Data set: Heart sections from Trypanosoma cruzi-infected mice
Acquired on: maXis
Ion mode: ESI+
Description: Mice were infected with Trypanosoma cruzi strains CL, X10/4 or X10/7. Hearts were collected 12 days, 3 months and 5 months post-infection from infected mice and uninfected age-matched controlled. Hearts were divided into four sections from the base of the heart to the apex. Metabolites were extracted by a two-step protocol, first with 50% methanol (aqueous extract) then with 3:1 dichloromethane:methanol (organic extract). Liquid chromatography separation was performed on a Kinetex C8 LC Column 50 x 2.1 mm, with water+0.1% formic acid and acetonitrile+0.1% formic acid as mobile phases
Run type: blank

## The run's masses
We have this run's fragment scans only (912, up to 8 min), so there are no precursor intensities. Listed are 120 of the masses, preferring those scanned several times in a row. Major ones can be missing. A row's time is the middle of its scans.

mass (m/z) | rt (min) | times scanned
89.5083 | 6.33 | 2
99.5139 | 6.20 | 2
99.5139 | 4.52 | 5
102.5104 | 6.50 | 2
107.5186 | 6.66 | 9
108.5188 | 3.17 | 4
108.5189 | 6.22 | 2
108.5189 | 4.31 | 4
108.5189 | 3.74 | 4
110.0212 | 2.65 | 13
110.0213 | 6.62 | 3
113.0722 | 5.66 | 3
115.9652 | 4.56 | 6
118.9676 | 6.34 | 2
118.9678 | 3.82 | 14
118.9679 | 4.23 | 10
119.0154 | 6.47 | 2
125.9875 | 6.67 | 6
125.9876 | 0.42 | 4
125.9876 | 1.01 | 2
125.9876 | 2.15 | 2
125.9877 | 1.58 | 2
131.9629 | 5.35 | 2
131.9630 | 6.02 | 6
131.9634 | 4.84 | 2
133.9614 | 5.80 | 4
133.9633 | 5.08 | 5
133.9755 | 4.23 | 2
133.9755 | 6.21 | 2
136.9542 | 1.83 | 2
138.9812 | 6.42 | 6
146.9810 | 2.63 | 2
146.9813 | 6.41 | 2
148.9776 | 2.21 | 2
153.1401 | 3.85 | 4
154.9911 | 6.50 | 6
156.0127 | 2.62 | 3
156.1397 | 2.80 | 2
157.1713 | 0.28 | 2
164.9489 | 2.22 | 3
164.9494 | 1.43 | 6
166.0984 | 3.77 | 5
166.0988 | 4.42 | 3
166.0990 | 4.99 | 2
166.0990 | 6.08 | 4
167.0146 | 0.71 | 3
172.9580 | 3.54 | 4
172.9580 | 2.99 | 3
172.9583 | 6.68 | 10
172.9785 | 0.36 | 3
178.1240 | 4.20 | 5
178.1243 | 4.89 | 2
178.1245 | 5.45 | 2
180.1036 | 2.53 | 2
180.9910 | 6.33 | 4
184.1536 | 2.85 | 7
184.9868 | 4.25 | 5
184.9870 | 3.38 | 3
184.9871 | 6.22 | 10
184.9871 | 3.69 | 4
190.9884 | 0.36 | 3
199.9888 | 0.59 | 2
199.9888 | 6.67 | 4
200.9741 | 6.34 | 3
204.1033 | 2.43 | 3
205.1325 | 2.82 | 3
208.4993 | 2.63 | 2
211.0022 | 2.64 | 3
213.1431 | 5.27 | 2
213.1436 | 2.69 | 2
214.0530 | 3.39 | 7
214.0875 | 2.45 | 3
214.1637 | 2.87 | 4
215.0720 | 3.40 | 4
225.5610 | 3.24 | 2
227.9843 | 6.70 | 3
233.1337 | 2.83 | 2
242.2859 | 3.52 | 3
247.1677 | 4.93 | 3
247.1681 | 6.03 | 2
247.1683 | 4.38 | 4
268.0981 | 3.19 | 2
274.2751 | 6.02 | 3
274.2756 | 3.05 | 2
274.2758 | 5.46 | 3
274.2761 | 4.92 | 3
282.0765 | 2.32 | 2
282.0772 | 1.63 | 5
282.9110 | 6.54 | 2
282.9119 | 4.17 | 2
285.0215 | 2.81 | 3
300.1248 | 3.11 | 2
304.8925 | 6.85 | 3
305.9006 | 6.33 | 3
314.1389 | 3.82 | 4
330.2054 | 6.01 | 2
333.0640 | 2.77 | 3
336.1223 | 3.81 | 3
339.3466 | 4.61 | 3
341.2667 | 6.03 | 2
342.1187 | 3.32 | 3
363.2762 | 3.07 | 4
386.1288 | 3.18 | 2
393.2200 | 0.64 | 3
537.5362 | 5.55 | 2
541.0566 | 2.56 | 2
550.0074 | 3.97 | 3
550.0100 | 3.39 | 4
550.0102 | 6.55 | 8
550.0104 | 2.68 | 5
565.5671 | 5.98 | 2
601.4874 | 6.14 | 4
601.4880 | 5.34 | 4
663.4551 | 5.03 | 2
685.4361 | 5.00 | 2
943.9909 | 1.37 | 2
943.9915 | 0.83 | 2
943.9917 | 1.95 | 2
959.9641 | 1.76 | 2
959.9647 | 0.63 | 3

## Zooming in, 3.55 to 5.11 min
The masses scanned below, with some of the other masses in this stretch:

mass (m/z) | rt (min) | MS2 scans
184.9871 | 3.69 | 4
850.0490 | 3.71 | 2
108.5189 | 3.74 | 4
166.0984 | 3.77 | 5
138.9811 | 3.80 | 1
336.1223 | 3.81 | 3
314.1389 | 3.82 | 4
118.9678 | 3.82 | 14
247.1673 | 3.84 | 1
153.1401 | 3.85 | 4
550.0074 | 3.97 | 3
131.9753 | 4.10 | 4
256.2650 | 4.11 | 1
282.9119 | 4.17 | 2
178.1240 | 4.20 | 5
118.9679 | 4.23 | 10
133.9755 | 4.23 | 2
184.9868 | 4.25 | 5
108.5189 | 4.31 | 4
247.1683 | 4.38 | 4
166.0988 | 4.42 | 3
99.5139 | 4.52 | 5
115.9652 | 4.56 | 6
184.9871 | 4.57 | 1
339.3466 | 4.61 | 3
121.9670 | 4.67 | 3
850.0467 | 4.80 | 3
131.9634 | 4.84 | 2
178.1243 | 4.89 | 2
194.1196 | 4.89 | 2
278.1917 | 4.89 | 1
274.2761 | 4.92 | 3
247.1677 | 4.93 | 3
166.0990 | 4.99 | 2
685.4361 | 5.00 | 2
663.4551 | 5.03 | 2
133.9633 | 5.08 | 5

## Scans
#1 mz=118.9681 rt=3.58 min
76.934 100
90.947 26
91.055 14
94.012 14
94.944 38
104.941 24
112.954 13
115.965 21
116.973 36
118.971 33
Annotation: Likely inorganic or metal-containing ion. Estimated probability 0.80.

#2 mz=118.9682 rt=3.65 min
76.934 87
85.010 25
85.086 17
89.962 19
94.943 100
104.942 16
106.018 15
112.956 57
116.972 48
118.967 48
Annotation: Likely inorganic or metal-containing ion. Estimated probability 0.80.

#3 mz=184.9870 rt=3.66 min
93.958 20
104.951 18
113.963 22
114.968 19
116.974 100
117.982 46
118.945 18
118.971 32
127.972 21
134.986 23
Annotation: Likely inorganic or metal-containing ion. A better scan would help confirm this. Estimated probability 0.77.

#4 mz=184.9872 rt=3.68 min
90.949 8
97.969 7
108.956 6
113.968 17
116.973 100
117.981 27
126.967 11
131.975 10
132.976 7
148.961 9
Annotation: Likely inorganic or metal-containing ion. A better scan would help confirm this. Estimated probability 0.74.

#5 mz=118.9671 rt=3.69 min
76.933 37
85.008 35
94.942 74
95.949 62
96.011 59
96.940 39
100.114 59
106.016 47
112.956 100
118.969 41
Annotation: Likely inorganic or metal-containing ion. A better scan would help confirm this. Estimated probability 0.78.

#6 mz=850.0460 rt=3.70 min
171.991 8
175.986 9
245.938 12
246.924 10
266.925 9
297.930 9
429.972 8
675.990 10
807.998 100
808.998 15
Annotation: Precursor loses C3H6 to 807.998. No confident formula. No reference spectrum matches.

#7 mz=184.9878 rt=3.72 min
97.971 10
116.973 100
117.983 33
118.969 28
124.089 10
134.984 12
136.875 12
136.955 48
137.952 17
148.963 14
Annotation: Likely inorganic or metal-containing ion. A better scan would help confirm this. Estimated probability 0.78.

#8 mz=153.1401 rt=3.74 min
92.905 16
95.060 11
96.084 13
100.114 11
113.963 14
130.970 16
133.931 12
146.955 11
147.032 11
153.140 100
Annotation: Ion formula probably C9H17N2+. A better scan would help confirm this.

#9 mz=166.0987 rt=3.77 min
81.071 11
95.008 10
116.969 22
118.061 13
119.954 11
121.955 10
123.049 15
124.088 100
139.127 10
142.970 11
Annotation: Precursor loses C2H2O to 124.088. No confident formula. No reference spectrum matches.

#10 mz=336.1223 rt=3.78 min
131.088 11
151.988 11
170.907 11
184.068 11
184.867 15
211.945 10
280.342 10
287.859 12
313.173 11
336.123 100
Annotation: Composition C18H19NNaO4+; not identified further. Another ion of the same compound would help confirm this.

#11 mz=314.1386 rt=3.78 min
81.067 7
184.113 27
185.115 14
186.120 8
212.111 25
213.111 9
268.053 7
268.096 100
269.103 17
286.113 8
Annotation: Tentatively Coumarin 314, CCOC(=O)c1cc2cc3c4c(c2oc1=O)CCCN4CCC3 (C18H19NO4, [M+H]+). Estimated probability 0.61.
Ranked candidates for C18H19NO4 [M+H]+: Coumarin 314, CCOC(=O)c1cc2cc3c4c(c2oc1=O)CCCN4CCC3 (61%); not listed (39%)
Fragment ions: 184.113 C13H14N+; 268.096 C16H14NO3+ loss of C2H6O

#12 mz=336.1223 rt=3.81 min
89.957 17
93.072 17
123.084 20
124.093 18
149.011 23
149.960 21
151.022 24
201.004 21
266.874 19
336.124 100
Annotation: Appears at about the same time as scan 11, and the two masses fit one molecule, C18H19NO4, as [M+H]+ there and [M+Na]+ here. The ion is then C18H19NNaO4+.

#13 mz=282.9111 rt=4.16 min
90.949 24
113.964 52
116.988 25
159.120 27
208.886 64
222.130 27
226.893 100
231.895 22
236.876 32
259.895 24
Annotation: No confident formula. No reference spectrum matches.

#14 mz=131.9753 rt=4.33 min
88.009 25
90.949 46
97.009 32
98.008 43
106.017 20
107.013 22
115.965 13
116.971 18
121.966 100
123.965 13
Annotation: Likely inorganic or metal-containing ion. Estimated probability 0.80.

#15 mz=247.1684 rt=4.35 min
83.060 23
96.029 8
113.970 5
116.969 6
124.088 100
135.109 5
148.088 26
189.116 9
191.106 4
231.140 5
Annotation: Composition C12H19N6+; not identified further. A better scan would help confirm this. Estimated probability 0.97.
Fragment ions: 83.060 C4H7N2+; 124.088 C6H10N3+; 148.088 C8H10N3+ loss of C4H9N3; 191.106 C8H11N6+ loss of C4H8

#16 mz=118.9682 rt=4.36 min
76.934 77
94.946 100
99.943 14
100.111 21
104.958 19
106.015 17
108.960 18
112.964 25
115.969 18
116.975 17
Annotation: Likely inorganic or metal-containing ion. A better scan would help confirm this. Estimated probability 0.76.

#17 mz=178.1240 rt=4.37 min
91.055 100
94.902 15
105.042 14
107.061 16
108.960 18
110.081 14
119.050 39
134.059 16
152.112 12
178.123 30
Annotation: Ion formula probably C11H16NO+. Estimated probability 0.64.
Fragment ions: 91.055 C7H7+ loss of C4H9NO; 119.050 C8H7O+ loss of C3H9N; 134.059 C8H8NO+ loss of C3H8; 178.123 C11H16NO+ precursor

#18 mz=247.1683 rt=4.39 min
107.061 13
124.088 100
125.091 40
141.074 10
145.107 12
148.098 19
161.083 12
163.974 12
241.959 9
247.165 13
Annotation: Composition C12H19N6+; not identified further. A better scan would help confirm this. Estimated probability 0.90.
Fragment ions: 107.061 C6H7N2+; 124.088 C6H10N3+; 161.083 C8H9N4+ loss of C4H10N2; 247.165 C12H19N6+ precursor

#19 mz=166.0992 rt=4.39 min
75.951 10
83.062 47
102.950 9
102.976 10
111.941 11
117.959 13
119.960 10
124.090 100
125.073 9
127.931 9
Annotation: Ion formula probably C8H12N3O+. A better scan would help confirm this. Much of the strong signal is not assigned to this ion.

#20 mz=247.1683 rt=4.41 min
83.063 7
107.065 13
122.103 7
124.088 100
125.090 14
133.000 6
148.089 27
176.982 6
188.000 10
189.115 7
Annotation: Composition C12H19N6+; not identified further. A better scan would help confirm this. Estimated probability 0.96.
Fragment ions: 124.088 C6H10N3+; 148.089 C8H10N3+ loss of C4H9N3; 189.115 C10H13N4+ loss of C2H6N2

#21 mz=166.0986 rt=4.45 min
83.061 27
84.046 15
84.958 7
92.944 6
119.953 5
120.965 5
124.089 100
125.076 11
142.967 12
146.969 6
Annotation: Ion formula probably C8H12N3O+. A better scan would help confirm this.

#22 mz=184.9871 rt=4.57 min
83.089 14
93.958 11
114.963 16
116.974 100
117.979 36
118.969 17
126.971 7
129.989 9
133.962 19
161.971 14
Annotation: Likely inorganic or metal-containing ion. A better scan would help confirm this. Estimated probability 0.68.

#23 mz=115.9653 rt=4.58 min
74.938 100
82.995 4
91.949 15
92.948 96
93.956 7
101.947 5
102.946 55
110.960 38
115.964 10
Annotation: Likely inorganic or metal-containing ion. Estimated probability 0.80.

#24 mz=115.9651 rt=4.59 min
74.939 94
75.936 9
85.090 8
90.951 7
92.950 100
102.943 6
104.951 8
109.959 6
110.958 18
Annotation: Likely inorganic or metal-containing ion. Estimated probability 0.80.

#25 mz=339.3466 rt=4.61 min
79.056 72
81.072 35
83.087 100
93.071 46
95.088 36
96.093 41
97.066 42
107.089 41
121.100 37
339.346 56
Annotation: No confident formula. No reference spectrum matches.

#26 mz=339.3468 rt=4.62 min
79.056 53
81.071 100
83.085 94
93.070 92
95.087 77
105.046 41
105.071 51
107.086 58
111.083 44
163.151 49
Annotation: Ranked ion formulas (unconfirmed): C20H43N4+ 0.41. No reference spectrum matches.

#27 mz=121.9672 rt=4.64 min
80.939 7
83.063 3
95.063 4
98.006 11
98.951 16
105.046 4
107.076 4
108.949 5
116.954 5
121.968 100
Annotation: Likely inorganic or metal-containing ion. A better scan would help confirm this. Estimated probability 0.78.

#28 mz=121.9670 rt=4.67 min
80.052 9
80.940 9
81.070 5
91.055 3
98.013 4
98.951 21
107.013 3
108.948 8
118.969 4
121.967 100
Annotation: Likely inorganic or metal-containing ion. Estimated probability 0.80.

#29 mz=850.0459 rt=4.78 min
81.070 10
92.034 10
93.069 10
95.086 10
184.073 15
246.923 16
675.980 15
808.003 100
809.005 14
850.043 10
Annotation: Precursor loses C3H6 to 808.003. No confident formula. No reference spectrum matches.

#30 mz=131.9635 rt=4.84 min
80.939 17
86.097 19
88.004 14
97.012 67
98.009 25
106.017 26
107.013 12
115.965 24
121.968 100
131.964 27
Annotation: Likely inorganic or metal-containing ion. A better scan would help confirm this. Estimated probability 0.75.

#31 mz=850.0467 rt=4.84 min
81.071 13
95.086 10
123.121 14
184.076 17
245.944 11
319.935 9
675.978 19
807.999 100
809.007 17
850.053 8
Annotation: Precursor loses C3H6 to 807.999. No confident formula. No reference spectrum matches.

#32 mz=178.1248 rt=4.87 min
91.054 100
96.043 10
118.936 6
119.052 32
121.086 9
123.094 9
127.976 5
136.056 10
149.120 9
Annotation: Precursor loses C3H9N to 119.052. Ranked ion formulas (unconfirmed): C8H20NOS+ 0.23. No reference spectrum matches.

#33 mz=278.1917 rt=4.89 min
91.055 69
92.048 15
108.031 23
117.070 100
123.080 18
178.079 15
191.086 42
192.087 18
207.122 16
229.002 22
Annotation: Ion formula probably C20H24N+. Estimated probability 0.87.
Fragment ions: 91.055 C7H7+; 92.048 C6H6N+; 117.070 C9H9+; 191.086 C15H11+ loss of C5H13N

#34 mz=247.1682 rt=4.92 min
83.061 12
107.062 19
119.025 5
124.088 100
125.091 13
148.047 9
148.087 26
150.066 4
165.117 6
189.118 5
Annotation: Composition C12H19N6+; not identified further. A better scan would help confirm this. Estimated probability 0.95.
Fragment ions: 83.061 C4H7N2+; 124.088 C6H10N3+; 148.087 C8H10N3+ loss of C4H9N3

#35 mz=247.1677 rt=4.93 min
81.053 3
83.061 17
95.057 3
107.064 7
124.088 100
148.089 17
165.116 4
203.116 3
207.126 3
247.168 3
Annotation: Ion formula probably C12H19N6+. Estimated probability 0.74.
Fragment ions: 83.061 C4H7N2+; 124.088 C6H10N3+; 247.168 C12H19N6+ precursor

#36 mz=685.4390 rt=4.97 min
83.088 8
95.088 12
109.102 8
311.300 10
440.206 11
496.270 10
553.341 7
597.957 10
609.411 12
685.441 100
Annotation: Composition C42H63NaO4P+; not identified further. Another ion of the same compound would help confirm this.

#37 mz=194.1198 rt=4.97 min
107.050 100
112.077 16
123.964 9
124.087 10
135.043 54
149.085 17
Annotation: Ion formula probably C11H16NO2+. A better scan would help confirm this. Estimated probability 0.81.
Ranked candidates for C11H16NO2 [M]+: (4-carboxyphenyl)methyl-trimethylazanium, C[N+](C)(C)Cc1ccc(C(=O)O)cc1 (21%); C[N+](C)(C)CC(=O)c1ccc(O)cc1 (in silico) (5%); not listed (74%)
Fragment ions: 107.050 C7H7O+ loss of C4H9NO; 112.077 C6H10NO+ loss of C5H6O; 135.043 C8H7O2+ loss of C3H9N

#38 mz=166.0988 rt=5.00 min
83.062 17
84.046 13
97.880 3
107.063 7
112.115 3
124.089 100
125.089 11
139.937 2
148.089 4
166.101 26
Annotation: Composition C8H12N3O+; not identified further. A better scan would help confirm this.

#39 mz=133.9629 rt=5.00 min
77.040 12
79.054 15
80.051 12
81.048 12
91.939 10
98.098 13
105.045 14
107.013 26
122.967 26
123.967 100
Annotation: Likely inorganic or metal-containing ion. A better scan would help confirm this. Estimated probability 0.78.

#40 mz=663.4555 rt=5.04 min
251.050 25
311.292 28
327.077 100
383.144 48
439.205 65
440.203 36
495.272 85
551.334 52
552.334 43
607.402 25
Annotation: Tentatively Tris(2,4-di-tert-butylphenyl)phosphate, CC(C)(C)c1ccc(OP(=O)(Oc2ccc(C(C)(C)C)cc2C(C)(C)C)Oc2ccc(C(C)(C)C)cc2C(C)(C)C)c(C(C)(C)C)c1 (C42H63O4P, [M+H]+). Estimated probability 0.50.
Ranked candidates for C42H63O4P [M+H]+: Tris(2,4-di-tert-butylphenyl)phosphate, CC(C)(C)c1ccc(OP(=O)(Oc2ccc(C(C)(C)C)cc2C(C)(C)C)Oc2ccc(C(C)(C)C)cc2C(C)(C)C)c(C(C)(C)C)c1 (50%); tris(3,5-ditert-butylphenyl) phosphate, CC(C)(C)c1cc(OP(=O)(Oc2cc(C(C)(C)C)cc(C(C)(C)C)c2)Oc2cc(C(C)(C)C)cc(C(C)(C)C)c2)cc(C(C)(C)C)c1 (5%); tris(2,3-ditert-butylphenyl) phosphate, CC(C)(C)c1cccc(OP(=O)(Oc2cccc(C(C)(C)C)c2C(C)(C)C)Oc2cccc(C(C)(C)C)c2C(C)(C)C)c1C(C)(C)C (4%); tris(3,4-ditert-butylphenyl) phosphate, CC(C)(C)c1ccc(OP(=O)(Oc2ccc(C(C)(C)C)c(C(C)(C)C)c2)Oc2ccc(C(C)(C)C)c(C(C)(C)C)c2)cc1C(C)(C)C (4%); not listed (37%)
Fragment ions: 383.144 C22H24O4P+; 439.205 C26H32O4P+; 551.334 C34H48O4P+

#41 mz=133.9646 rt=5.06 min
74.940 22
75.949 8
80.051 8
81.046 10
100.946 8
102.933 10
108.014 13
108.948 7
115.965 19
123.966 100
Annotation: No confident formula. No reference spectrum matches.

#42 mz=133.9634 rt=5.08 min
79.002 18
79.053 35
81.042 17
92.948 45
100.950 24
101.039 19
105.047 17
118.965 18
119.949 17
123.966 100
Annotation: Likely inorganic or metal-containing ion. A better scan would help confirm this. Estimated probability 0.77.

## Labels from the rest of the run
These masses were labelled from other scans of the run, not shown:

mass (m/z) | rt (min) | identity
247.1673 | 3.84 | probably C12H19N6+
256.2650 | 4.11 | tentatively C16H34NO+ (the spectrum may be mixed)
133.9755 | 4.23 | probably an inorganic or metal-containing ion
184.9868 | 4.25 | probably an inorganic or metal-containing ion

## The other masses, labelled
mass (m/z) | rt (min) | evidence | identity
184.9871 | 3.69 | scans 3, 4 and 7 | probably an inorganic or metal-containing ion
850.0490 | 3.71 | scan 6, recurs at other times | unknown (perhaps background, or a peak's tail)
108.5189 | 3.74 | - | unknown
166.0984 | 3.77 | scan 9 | unknown
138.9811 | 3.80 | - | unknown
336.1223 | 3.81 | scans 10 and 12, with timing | probably [M+Na]+ of the molecule that gives 314.1389 (tentatively Coumarin 314), usually a lab contaminant
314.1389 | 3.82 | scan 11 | tentatively Coumarin 314, C18H19NO4 [M+H]+, usually a lab contaminant
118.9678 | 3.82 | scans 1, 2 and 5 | probably an inorganic or metal-containing ion
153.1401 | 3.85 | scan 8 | tentatively C9H17N2+
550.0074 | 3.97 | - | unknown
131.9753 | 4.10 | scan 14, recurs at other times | probably an inorganic or metal-containing ion (perhaps background, or a peak's tail)
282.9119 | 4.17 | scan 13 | unknown
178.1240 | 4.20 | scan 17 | tentatively C11H16NO+
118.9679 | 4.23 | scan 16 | probably an inorganic or metal-containing ion
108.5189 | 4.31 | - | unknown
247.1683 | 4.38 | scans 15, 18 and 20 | probably C12H19N6+
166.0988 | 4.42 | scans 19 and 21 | tentatively C8H12N3O+ (the spectrum may be mixed)
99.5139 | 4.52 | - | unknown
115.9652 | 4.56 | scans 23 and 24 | probably an inorganic or metal-containing ion
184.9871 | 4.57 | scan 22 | probably an inorganic or metal-containing ion
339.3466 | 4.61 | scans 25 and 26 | unknown
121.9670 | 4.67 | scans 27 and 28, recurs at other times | probably an inorganic or metal-containing ion (perhaps background, or a peak's tail)
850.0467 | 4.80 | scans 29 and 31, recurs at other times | unknown (perhaps background, or a peak's tail)
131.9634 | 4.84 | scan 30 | probably an inorganic or metal-containing ion
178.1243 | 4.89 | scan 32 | unknown
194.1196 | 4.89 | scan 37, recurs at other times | tentatively C11H16NO2+ (perhaps background, or a peak's tail)
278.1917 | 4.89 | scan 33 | tentatively C20H24N+
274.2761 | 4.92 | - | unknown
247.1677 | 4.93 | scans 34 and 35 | probably C12H19N6+
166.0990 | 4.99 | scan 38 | probably C8H12N3O+
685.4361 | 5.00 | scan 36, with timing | probably [M+Na]+ of the molecule that gives 663.4551 (tentatively Tris(2,4-di-tert-butylphenyl)phosphate), usually a lab contaminant
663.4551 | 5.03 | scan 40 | tentatively Tris(2,4-di-tert-butylphenyl)phosphate, C42H63O4P [M+H]+, usually a lab contaminant
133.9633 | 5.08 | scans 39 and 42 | probably an inorganic or metal-containing ion

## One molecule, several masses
- At 3.82 min, 2 masses probably come from one molecule, tentatively Coumarin 314 (C18H19NO4), usually a lab contaminant: 314.1389 [M+H]+ and 336.1223 [M+Na]+.
- At 5.03 min, 2 masses probably come from one molecule, tentatively Tris(2,4-di-tert-butylphenyl)phosphate (C42H63O4P), usually a lab contaminant: 663.4551 [M+H]+ and 685.4361 [M+Na]+.